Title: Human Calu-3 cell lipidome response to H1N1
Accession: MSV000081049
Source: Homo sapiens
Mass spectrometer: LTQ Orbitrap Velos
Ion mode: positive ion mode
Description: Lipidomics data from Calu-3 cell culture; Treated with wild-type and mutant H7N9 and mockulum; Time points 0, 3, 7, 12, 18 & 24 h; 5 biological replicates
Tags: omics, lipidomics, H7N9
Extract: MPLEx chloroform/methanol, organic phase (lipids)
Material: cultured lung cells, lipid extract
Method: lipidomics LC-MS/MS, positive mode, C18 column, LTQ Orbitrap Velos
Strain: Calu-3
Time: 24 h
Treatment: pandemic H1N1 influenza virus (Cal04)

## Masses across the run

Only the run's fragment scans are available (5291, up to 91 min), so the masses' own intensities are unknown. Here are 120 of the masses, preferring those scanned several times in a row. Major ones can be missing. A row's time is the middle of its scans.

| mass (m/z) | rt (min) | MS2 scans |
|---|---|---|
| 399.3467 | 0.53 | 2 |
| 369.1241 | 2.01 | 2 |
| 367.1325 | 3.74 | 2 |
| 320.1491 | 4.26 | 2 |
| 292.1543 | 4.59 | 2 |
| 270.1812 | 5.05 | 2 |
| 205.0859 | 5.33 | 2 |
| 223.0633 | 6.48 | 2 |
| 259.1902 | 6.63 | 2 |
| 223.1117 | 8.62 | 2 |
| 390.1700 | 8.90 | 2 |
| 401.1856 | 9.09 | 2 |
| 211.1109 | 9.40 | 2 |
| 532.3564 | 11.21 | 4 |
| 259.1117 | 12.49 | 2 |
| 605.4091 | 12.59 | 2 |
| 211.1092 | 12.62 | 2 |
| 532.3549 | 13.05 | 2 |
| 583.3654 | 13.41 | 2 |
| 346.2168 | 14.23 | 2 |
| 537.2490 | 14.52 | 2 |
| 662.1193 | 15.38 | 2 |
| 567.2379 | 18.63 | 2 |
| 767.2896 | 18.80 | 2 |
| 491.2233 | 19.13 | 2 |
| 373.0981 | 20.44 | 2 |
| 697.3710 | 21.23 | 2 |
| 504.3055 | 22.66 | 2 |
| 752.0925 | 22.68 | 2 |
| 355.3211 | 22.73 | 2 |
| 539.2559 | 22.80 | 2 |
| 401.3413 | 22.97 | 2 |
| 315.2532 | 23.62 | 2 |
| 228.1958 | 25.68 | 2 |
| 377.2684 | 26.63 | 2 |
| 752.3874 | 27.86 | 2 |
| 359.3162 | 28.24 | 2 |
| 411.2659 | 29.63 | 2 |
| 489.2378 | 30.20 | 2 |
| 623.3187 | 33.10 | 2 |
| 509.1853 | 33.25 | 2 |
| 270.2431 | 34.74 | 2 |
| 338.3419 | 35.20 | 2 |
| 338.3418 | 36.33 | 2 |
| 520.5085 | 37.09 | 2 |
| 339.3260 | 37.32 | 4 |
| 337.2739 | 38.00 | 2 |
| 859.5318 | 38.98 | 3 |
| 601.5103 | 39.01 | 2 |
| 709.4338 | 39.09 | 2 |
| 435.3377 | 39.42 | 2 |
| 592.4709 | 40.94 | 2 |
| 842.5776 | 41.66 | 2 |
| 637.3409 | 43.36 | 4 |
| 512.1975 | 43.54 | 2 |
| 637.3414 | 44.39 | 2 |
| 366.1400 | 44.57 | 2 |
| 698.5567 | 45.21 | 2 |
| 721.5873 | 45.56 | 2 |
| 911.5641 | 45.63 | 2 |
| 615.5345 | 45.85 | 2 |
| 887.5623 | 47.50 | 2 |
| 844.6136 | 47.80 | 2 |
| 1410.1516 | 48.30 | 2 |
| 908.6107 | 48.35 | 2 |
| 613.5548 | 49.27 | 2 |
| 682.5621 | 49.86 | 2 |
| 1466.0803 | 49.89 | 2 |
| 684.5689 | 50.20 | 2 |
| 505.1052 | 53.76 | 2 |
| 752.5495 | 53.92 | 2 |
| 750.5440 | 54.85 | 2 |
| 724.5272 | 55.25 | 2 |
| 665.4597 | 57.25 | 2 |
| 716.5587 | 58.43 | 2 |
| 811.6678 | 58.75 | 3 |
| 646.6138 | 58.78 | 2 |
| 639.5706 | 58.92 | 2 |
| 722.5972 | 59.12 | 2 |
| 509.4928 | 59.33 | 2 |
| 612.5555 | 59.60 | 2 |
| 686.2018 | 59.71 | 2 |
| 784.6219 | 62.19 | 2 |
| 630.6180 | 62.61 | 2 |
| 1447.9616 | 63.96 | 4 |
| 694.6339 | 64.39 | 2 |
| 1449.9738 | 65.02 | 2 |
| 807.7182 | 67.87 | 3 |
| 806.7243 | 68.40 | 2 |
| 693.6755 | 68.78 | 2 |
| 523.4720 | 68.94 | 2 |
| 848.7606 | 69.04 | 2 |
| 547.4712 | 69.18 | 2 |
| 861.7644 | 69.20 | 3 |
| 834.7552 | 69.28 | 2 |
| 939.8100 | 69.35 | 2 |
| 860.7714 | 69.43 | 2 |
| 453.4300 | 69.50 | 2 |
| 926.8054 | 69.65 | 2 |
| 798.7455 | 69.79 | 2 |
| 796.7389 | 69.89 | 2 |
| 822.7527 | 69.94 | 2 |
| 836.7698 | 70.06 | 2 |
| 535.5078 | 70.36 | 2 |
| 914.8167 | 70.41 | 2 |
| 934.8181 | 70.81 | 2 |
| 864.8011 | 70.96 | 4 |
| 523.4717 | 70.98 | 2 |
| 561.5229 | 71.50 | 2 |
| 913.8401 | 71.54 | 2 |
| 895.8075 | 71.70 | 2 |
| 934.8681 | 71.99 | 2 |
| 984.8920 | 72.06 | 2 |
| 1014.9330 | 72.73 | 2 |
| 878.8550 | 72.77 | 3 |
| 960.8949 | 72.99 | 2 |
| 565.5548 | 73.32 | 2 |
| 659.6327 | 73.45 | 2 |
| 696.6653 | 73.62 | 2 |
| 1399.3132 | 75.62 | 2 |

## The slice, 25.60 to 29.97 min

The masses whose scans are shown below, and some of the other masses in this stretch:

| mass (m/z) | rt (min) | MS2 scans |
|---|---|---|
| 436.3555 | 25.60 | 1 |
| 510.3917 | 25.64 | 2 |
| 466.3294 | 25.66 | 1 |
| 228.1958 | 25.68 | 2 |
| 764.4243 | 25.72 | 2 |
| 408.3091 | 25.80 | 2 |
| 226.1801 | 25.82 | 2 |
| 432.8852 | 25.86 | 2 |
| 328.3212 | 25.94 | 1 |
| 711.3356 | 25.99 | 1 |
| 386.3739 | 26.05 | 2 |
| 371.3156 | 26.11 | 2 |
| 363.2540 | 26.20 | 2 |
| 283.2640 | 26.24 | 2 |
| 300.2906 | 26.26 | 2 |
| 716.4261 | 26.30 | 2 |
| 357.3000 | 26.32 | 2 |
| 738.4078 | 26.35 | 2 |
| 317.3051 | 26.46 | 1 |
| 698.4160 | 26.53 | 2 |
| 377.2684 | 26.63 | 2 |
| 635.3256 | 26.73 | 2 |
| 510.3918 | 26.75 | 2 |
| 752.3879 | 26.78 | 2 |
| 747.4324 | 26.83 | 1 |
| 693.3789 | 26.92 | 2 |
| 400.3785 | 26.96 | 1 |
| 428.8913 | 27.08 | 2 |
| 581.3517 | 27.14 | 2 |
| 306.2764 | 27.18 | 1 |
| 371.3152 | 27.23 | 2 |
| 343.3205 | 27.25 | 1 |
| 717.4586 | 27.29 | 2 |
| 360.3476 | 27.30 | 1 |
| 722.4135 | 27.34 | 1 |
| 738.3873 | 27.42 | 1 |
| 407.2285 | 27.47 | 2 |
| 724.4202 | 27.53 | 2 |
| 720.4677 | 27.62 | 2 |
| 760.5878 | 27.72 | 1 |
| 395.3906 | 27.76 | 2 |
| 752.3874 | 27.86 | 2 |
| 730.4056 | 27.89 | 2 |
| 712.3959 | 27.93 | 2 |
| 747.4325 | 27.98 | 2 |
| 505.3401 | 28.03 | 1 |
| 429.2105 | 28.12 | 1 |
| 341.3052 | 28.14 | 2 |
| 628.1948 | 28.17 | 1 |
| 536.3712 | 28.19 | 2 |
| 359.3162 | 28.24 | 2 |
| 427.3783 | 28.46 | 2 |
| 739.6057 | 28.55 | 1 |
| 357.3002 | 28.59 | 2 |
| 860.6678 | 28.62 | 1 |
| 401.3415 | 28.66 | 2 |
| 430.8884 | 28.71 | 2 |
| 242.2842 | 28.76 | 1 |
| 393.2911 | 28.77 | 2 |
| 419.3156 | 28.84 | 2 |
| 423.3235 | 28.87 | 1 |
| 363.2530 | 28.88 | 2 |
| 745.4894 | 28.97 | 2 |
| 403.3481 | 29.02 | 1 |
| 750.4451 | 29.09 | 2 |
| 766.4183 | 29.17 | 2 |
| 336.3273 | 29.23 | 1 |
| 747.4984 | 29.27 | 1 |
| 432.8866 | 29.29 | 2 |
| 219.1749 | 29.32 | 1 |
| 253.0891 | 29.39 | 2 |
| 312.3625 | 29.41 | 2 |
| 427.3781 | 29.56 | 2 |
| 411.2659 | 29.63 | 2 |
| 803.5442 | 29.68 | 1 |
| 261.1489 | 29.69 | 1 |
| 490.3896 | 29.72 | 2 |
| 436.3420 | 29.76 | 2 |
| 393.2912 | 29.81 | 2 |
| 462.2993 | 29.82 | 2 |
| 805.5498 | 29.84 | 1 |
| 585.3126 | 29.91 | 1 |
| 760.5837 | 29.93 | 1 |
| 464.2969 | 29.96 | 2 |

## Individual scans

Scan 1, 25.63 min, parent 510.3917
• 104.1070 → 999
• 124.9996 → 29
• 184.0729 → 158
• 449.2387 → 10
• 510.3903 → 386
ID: Fragment formulas: 184.0729 C5H15NO4P+, 104.1070 C5H14NO+. Probably LPC O-18:0, C26H56NO6P, as [M+H]+.

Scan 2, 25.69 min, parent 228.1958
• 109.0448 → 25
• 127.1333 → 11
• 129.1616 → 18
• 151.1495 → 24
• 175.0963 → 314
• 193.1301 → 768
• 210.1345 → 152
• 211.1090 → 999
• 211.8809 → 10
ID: Ion formula probably C13H26NO2+. A better scan would help confirm this. Much of the strong signal is not assigned to this ion.

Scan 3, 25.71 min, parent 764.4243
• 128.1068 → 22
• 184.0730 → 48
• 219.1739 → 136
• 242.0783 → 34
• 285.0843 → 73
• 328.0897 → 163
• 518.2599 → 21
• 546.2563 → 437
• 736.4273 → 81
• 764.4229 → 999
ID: Neutral losses: CO to 736.4273. Fragments: 736.4273 C43H59N3NaO6+, 546.2563 C29H37N3NaO6+, 328.0897 C14H15N3NaO5+, 285.0843 C13H14N2NaO4+, 219.1739 C15H23O+, 128.1068 C7H14NO+. Ion formula probably C44H59N3NaO7+.

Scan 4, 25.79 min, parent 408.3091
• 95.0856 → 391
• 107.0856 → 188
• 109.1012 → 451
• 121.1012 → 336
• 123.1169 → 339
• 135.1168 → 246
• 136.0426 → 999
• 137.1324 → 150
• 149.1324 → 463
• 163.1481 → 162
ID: Ion formula probably C24H42NO4+. A better scan would help confirm this.

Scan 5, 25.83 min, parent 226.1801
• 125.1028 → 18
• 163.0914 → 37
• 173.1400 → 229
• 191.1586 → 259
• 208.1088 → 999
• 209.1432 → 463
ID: The ion is C13H24NO2+. A better scan would help confirm this. Much of the strong signal is not assigned to this ion.

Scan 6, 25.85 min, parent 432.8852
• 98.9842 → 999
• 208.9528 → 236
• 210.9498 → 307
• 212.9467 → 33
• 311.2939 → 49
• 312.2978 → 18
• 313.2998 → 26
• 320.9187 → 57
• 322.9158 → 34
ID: Reads as inorganic or metal-containing ion.

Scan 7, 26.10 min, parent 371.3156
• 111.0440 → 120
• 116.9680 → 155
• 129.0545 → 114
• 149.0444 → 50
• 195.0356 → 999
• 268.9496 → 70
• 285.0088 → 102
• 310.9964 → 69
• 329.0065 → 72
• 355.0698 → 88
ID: Fragments: 129.0545 C6H9O3+, 111.0440 C6H7O2+. The ion is C22H43O4+. Much of the strong signal is not assigned to this ion.

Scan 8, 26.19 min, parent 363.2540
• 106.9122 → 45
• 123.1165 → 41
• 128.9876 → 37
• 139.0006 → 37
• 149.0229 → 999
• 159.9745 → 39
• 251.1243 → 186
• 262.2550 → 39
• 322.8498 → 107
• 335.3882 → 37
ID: [M+H]+ of C22H34O4; a weak lead is Diheptyl phthalate, CCCCCCCOC(=O)c1ccccc1C(=O)OCCCCCCC or something close to it. A better scan would help confirm this.
Candidates for C22H34O4 [M+H]+, with the chance of each: Diheptyl phthalate, CCCCCCCOC(=O)c1ccccc1C(=O)OCCCCCCC: 24% | Diisoheptyl phthalate, CC(C)CCCCOC(=O)c1ccccc1C(=O)OCCCCC(C)C: 4% | CCCCCCOC(=O)c1ccccc1C(=O)OC(C)CCCC(C)C: 4% | 1-O-hexyl 2-O-octan-3-yl benzene-1,2-dicarboxylate, CCCCCCOC(=O)c1ccccc1C(=O)OC(CC)CCCCC: 3% | none of these: 65%

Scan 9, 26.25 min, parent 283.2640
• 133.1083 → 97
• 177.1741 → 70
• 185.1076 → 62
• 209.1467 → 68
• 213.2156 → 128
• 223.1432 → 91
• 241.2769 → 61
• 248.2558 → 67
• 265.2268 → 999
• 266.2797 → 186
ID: The ion is C18H35O2+. A better scan would help confirm this. Much of the strong signal is not assigned to this ion.

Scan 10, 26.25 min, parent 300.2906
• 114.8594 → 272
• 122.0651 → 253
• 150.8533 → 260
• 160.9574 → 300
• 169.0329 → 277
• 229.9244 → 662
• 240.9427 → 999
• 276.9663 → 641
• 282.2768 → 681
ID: Ion formula probably C18H38NO2+.

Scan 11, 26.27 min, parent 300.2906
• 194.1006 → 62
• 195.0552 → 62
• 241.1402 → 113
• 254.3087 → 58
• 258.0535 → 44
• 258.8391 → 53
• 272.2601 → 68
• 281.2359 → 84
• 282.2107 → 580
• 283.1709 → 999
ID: The ion is C18H38NO2+. A better scan would help confirm this. Much of the strong signal is not assigned to this ion.

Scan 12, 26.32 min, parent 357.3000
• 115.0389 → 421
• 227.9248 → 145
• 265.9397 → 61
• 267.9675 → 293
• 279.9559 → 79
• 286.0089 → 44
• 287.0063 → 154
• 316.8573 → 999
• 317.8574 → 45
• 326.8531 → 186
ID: Ion formula probably C21H41O4+. Much of the strong signal is not assigned to this ion.

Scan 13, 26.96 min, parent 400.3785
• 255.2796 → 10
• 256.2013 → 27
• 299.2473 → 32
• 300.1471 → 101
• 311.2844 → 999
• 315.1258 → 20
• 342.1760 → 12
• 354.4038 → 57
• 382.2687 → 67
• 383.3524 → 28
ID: The ion is C24H50NO3+.

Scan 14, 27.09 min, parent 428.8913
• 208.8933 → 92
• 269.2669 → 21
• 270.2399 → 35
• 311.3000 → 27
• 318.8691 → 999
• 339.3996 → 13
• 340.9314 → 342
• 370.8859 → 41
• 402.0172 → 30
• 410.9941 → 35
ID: Reads as inorganic or metal-containing ion.

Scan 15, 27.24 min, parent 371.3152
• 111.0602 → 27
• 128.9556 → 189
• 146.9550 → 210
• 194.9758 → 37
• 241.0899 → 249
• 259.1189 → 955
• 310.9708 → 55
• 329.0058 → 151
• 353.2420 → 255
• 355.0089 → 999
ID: The ion is C22H43O4+. A better scan would help confirm this. Much of the strong signal is not assigned to this ion.

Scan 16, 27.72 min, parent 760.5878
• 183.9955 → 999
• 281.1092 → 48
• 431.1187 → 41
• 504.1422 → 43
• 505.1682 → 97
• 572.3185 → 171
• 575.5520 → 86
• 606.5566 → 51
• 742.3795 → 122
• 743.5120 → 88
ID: Tentatively the lipid PC 34:1 (C42H82NO8P, [M+H]+). A better scan would help confirm this.

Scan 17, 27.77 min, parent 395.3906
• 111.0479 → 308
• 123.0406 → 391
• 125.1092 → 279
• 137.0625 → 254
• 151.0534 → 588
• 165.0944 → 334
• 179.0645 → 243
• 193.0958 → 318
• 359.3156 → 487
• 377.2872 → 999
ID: The ion is C26H51O2+. A better scan would help confirm this. Much of the strong signal is not assigned to this ion.

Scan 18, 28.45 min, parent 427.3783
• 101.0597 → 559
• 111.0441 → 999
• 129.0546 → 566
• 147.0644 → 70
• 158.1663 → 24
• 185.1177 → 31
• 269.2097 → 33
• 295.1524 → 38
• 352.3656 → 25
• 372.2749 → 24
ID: Likely formula C26H50O4 ([M+H]+, ion C26H51O4+).
Candidates for C26H50O4 [M+H]+, with the chance of each: bis(8-methylnonyl) hexanedioate, CC(C)CCCCCCCOC(=O)CCCCC(=O)OCCCCCCCC(C)C: 21% | didecyl hexanedioate, CCCCCCCCCCOC(=O)CCCCC(=O)OCCCCCCCCCC: 8% | bis(5-methyl-2-propan-2-ylhexyl) hexanedioate, CC(C)CCC(COC(=O)CCCCC(=O)OCC(CCC(C)C)C(C)C)C(C)C: 3% | none of these: 68%

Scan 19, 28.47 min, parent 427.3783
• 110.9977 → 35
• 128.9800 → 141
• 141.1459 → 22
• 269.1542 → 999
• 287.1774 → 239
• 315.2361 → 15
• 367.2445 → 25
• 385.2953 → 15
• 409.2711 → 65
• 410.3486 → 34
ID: The ion is C26H51O4+. A better scan would help confirm this. Much of the strong signal is not assigned to this ion.

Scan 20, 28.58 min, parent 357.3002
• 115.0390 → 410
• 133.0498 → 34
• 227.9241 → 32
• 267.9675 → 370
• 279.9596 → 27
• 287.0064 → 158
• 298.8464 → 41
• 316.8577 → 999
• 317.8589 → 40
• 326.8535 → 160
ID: Ion formula probably C21H41O4+. Much of the strong signal is not assigned to this ion.

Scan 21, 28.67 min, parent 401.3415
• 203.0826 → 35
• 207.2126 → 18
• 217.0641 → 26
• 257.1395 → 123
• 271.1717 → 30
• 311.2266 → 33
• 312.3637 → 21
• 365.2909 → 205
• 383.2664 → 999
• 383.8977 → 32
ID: The ion is C27H45O2+. A better scan would help confirm this. Much of the strong signal is not assigned to this ion.

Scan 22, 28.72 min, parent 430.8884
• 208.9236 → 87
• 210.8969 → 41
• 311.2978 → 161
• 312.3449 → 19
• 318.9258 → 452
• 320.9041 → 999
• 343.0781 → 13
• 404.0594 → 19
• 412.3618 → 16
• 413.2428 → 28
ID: Reads as inorganic or metal-containing ion. A better scan would help confirm this.

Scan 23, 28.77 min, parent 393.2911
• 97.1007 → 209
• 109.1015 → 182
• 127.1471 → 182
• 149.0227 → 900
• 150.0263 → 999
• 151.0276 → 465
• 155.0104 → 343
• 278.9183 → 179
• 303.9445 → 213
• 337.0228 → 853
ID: Low-mass fragments fit 109.1015 C8H13+, 97.1007 C7H13+.

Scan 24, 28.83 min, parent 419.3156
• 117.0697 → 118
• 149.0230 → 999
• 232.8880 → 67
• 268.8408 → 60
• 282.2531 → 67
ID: Peaks explained: 149.0230 C8H5O3+, 117.0697 C9H9+. Likely formula C26H42O4 ([M+H]+, ion C26H43O4+).
Candidates for C26H42O4 [M+H]+, with the chance of each: Diisononyl phthalate, CC(C)CCCCCCOC(=O)c1ccccc1C(=O)OCCCCCCC(C)C: 27% | Octyl decyl phthalate, CCCCCCCCCCOC(=O)c1ccccc1C(=O)OCCCCCCCC: 5% | Dinonyl phthalate, CCCCCCCCCOC(=O)c1ccccc1C(=O)OCCCCCCCCC: 4% | none of these: 64%

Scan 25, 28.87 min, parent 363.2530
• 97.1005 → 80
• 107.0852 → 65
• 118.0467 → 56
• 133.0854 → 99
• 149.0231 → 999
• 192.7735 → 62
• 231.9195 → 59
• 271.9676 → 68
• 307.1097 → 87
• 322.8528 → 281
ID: Fragments: 149.0231 C8H5O3+, 107.0852 C8H11+, 97.1005 C7H13+. [M+H]+ of C22H34O4; a weak lead is Diheptyl phthalate, CCCCCCCOC(=O)c1ccccc1C(=O)OCCCCCCC or something close to it.
Candidates for C22H34O4 [M+H]+, with the chance of each: Diheptyl phthalate, CCCCCCCOC(=O)c1ccccc1C(=O)OCCCCCCC: 11% | Diisoheptyl phthalate, CC(C)CCCCOC(=O)c1ccccc1C(=O)OCCCCC(C)C: 7% | 2-tetradecoxycarbonylbenzoic acid, CCCCCCCCCCCCCCOC(=O)c1ccccc1C(=O)O: 4% | diheptan-3-yl benzene-1,2-dicarboxylate, CCCCC(CC)OC(=O)c1ccccc1C(=O)OC(CC)CCCC: 3% | 2-(12-methyltridecoxycarbonyl)benzoic acid, CC(C)CCCCCCCCCCCOC(=O)c1ccccc1C(=O)O: 3% | none of these: 72%

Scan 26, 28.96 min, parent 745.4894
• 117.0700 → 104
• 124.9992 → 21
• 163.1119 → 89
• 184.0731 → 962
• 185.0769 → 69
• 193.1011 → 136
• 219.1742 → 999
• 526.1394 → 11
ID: Low-mass fragments fit 163.1119 C11H15O+, 117.0700 C9H9+. Formula candidates: C35H75N2O10P2+ 0.24.

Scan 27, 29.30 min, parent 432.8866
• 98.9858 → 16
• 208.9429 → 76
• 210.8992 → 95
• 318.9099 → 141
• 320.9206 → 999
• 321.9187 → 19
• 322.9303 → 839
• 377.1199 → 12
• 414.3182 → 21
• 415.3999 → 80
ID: Reads as inorganic or metal-containing ion. A better scan would help confirm this.

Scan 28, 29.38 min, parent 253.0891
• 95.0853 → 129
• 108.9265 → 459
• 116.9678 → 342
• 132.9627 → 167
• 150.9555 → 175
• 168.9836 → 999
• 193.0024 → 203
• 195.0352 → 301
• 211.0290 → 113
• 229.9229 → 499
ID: Low-mass fragments fit 95.0853 C7H11+.

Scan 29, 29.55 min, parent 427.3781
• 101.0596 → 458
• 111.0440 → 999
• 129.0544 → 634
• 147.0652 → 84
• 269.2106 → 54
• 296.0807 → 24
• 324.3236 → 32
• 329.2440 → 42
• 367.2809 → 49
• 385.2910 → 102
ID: Fragment formulas: 129.0544 C6H9O3+, 111.0440 C6H7O2+. Likely formula C26H50O4 ([M+H]+, ion C26H51O4+).
Candidates for C26H50O4 [M+H]+, with the chance of each: bis(8-methylnonyl) hexanedioate, CC(C)CCCCCCCOC(=O)CCCCC(=O)OCCCCCCCC(C)C: 21% | didecyl hexanedioate, CCCCCCCCCCOC(=O)CCCCC(=O)OCCCCCCCCCC: 8% | bis(5-methyl-2-propan-2-ylhexyl) hexanedioate, CC(C)CCC(COC(=O)CCCCC(=O)OCC(CCC(C)C)C(C)C)C(C)C: 3% | none of these: 68%

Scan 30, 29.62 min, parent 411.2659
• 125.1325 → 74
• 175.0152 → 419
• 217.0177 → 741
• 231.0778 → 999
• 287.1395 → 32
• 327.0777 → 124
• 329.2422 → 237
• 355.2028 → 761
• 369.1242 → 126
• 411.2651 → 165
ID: Neutral losses: C4H8 to 355.2028. Peaks explained: 355.2028 C19H32O4P+, 231.0778 C10H16O4P+. Ion formula probably C23H40O4P+.
Candidates for C23H39O4P [M+H]+, with the chance of each: CCCCOP(=O)(OCCCC)Oc1ccc(C2CCC(CCC)CC2)cc1 (in silico): 16% | none of these: 84%

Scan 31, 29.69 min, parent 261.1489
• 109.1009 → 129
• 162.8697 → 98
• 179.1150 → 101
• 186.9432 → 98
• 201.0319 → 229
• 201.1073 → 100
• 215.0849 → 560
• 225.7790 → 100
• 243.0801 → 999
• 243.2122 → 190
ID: Ion formula probably C16H21O3+. Another ion of the same compound would help confirm this.

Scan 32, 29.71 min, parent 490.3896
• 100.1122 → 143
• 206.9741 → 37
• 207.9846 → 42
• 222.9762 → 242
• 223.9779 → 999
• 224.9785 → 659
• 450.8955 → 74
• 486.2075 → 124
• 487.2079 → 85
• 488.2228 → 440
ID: Ion formula probably C30H52NO4+. A better scan would help confirm this. Much of the strong signal is not assigned to this ion.

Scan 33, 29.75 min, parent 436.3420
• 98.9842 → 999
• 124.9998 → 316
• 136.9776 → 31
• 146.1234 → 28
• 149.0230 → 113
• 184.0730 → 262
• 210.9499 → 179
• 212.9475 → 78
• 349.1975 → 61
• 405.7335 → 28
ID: Ion formula probably C26H46NO4+. A better scan would help confirm this.

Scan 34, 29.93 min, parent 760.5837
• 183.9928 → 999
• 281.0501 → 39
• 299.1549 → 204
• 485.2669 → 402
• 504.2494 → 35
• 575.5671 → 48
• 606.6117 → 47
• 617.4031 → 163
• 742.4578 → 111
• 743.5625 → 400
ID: Tentatively the lipid PC 34:1 (C42H83NO8P, [M]+).

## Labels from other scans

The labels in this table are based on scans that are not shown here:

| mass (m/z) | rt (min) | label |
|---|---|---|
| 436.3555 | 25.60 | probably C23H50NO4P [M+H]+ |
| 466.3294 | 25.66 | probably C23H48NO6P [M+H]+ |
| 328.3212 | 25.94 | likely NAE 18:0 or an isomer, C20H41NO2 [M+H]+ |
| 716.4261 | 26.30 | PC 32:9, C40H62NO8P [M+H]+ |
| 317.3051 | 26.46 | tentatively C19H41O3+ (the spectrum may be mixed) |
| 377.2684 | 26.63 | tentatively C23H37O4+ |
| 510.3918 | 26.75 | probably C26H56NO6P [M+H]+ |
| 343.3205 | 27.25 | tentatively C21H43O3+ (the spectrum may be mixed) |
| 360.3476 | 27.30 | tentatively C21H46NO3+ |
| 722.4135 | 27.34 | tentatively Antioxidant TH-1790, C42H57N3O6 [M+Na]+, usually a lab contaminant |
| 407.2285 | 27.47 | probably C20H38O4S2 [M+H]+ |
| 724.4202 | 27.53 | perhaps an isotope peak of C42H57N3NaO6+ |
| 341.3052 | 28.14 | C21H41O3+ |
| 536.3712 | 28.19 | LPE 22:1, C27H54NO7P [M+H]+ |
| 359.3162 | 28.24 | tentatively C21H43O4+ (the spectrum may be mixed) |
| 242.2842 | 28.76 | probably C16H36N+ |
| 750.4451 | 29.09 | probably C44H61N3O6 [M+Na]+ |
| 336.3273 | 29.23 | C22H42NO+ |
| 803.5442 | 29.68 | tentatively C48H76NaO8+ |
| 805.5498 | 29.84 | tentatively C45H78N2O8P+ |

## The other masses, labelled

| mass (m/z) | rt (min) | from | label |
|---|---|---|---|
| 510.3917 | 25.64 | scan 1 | likely LPC O-18:0, C26H56NO6P [M+H]+ |
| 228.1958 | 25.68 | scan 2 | tentatively C13H26NO2+ (the spectrum may be mixed) |
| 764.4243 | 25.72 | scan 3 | tentatively C44H59N3NaO7+ |
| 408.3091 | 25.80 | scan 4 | tentatively C24H42NO4+ |
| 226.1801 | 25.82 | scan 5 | probably C13H24NO2+ (the spectrum may be mixed) |
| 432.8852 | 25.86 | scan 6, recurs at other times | probably an inorganic or metal-containing ion (perhaps background, or a peak's tail) |
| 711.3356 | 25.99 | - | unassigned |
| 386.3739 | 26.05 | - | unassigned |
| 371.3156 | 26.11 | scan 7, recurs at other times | probably C22H43O4+ (the spectrum may be mixed) (perhaps background, or a peak's tail) |
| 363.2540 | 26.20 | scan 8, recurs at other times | tentatively Diheptyl phthalate or an isomer, C22H34O4 [M+H]+, usually a lab contaminant (perhaps background, or a peak's tail) |
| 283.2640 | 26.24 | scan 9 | probably C18H35O2+ (the spectrum may be mixed) |
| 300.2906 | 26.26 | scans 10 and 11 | tentatively C18H38NO2+ |
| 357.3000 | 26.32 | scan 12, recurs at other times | tentatively C21H41O4+ (the spectrum may be mixed) (perhaps background, or a peak's tail) |
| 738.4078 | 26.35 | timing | probably [M+Na]+ of the molecule that gives 716.4261 (PC 32:9) |
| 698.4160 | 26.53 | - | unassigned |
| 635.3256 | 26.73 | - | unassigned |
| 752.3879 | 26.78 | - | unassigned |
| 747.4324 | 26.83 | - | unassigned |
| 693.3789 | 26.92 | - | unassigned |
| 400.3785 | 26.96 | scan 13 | probably C24H50NO3+ |
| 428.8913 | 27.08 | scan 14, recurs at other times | probably an inorganic or metal-containing ion (perhaps background, or a peak's tail) |
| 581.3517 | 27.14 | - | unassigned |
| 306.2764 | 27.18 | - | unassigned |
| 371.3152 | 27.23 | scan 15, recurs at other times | probably C22H43O4+ (the spectrum may be mixed) (perhaps background, or a peak's tail) |
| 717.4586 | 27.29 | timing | probably [M+NH4]+ of the molecule that gives 722.4135 (tentatively Antioxidant TH-1790), usually a lab contaminant |
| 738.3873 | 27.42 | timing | probably [M+K]+ of the molecule that gives 722.4135 (tentatively Antioxidant TH-1790), usually a lab contaminant |
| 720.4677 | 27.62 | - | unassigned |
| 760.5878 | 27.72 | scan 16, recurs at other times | tentatively PC 34:1, C42H82NO8P [M+H]+ (perhaps background, or a peak's tail) |
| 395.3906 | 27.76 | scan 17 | probably C26H51O2+ (the spectrum may be mixed) |
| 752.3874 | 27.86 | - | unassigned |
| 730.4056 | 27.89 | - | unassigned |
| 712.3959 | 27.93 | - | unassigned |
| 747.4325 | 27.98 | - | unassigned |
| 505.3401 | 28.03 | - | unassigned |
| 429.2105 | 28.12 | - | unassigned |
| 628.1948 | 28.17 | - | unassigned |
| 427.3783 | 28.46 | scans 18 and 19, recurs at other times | probably C26H50O4 [M+H]+ (perhaps background, or a peak's tail) |
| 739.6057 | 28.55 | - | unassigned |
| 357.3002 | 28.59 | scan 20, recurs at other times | tentatively C21H41O4+ (the spectrum may be mixed) (perhaps background, or a peak's tail) |
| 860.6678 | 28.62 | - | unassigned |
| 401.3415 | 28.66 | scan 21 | probably C27H45O2+ (the spectrum may be mixed) |
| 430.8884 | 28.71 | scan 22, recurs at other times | probably an inorganic or metal-containing ion (perhaps background, or a peak's tail) |
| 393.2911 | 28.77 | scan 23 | unassigned |
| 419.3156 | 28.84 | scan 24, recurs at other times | probably C26H42O4 [M+H]+ (perhaps background, or a peak's tail) |
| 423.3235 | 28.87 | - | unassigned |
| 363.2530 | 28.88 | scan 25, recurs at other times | tentatively Diheptyl phthalate or an isomer, C22H34O4 [M+H]+, usually a lab contaminant (perhaps background, or a peak's tail) |
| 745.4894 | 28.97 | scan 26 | unassigned |
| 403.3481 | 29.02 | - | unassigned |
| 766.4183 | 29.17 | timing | probably [M+K]+ of the molecule that gives 750.4451 (C44H61N3O6) |
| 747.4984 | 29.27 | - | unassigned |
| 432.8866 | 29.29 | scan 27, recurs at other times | probably an inorganic or metal-containing ion (perhaps background, or a peak's tail) |
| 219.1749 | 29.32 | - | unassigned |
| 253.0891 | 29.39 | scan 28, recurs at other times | unassigned (perhaps background, or a peak's tail) |
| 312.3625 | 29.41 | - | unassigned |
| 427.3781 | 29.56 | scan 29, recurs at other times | probably C26H50O4 [M+H]+ (perhaps background, or a peak's tail) |
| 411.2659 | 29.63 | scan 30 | tentatively C23H40O4P+ |
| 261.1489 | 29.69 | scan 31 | tentatively C16H21O3+ |
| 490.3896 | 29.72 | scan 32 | tentatively C30H52NO4+ (the spectrum may be mixed) |
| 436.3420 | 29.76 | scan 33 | tentatively C26H46NO4+ |
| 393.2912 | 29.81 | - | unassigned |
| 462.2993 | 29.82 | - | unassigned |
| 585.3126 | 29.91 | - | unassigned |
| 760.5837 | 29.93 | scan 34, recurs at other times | tentatively PC 34:1, C42H83NO8P [M]+ (perhaps background, or a peak's tail) |
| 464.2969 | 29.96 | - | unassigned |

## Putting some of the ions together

- At 26.30 min, 2 masses probably come from one molecule, PC 32:9 (C40H62NO8P): 716.4261 [M+H]+ and 738.4078 [M+Na]+.
- At 27.34 min, 3 masses probably come from one molecule, tentatively Antioxidant TH-1790 (C42H57N3O6), usually a lab contaminant: 722.4135 [M+Na]+, 717.4586 [M+NH4]+ and 738.3873 [M+K]+.
- At 29.09 min, 2 masses probably come from one molecule, C44H61N3O6: 750.4451 [M+Na]+ and 766.4183 [M+K]+.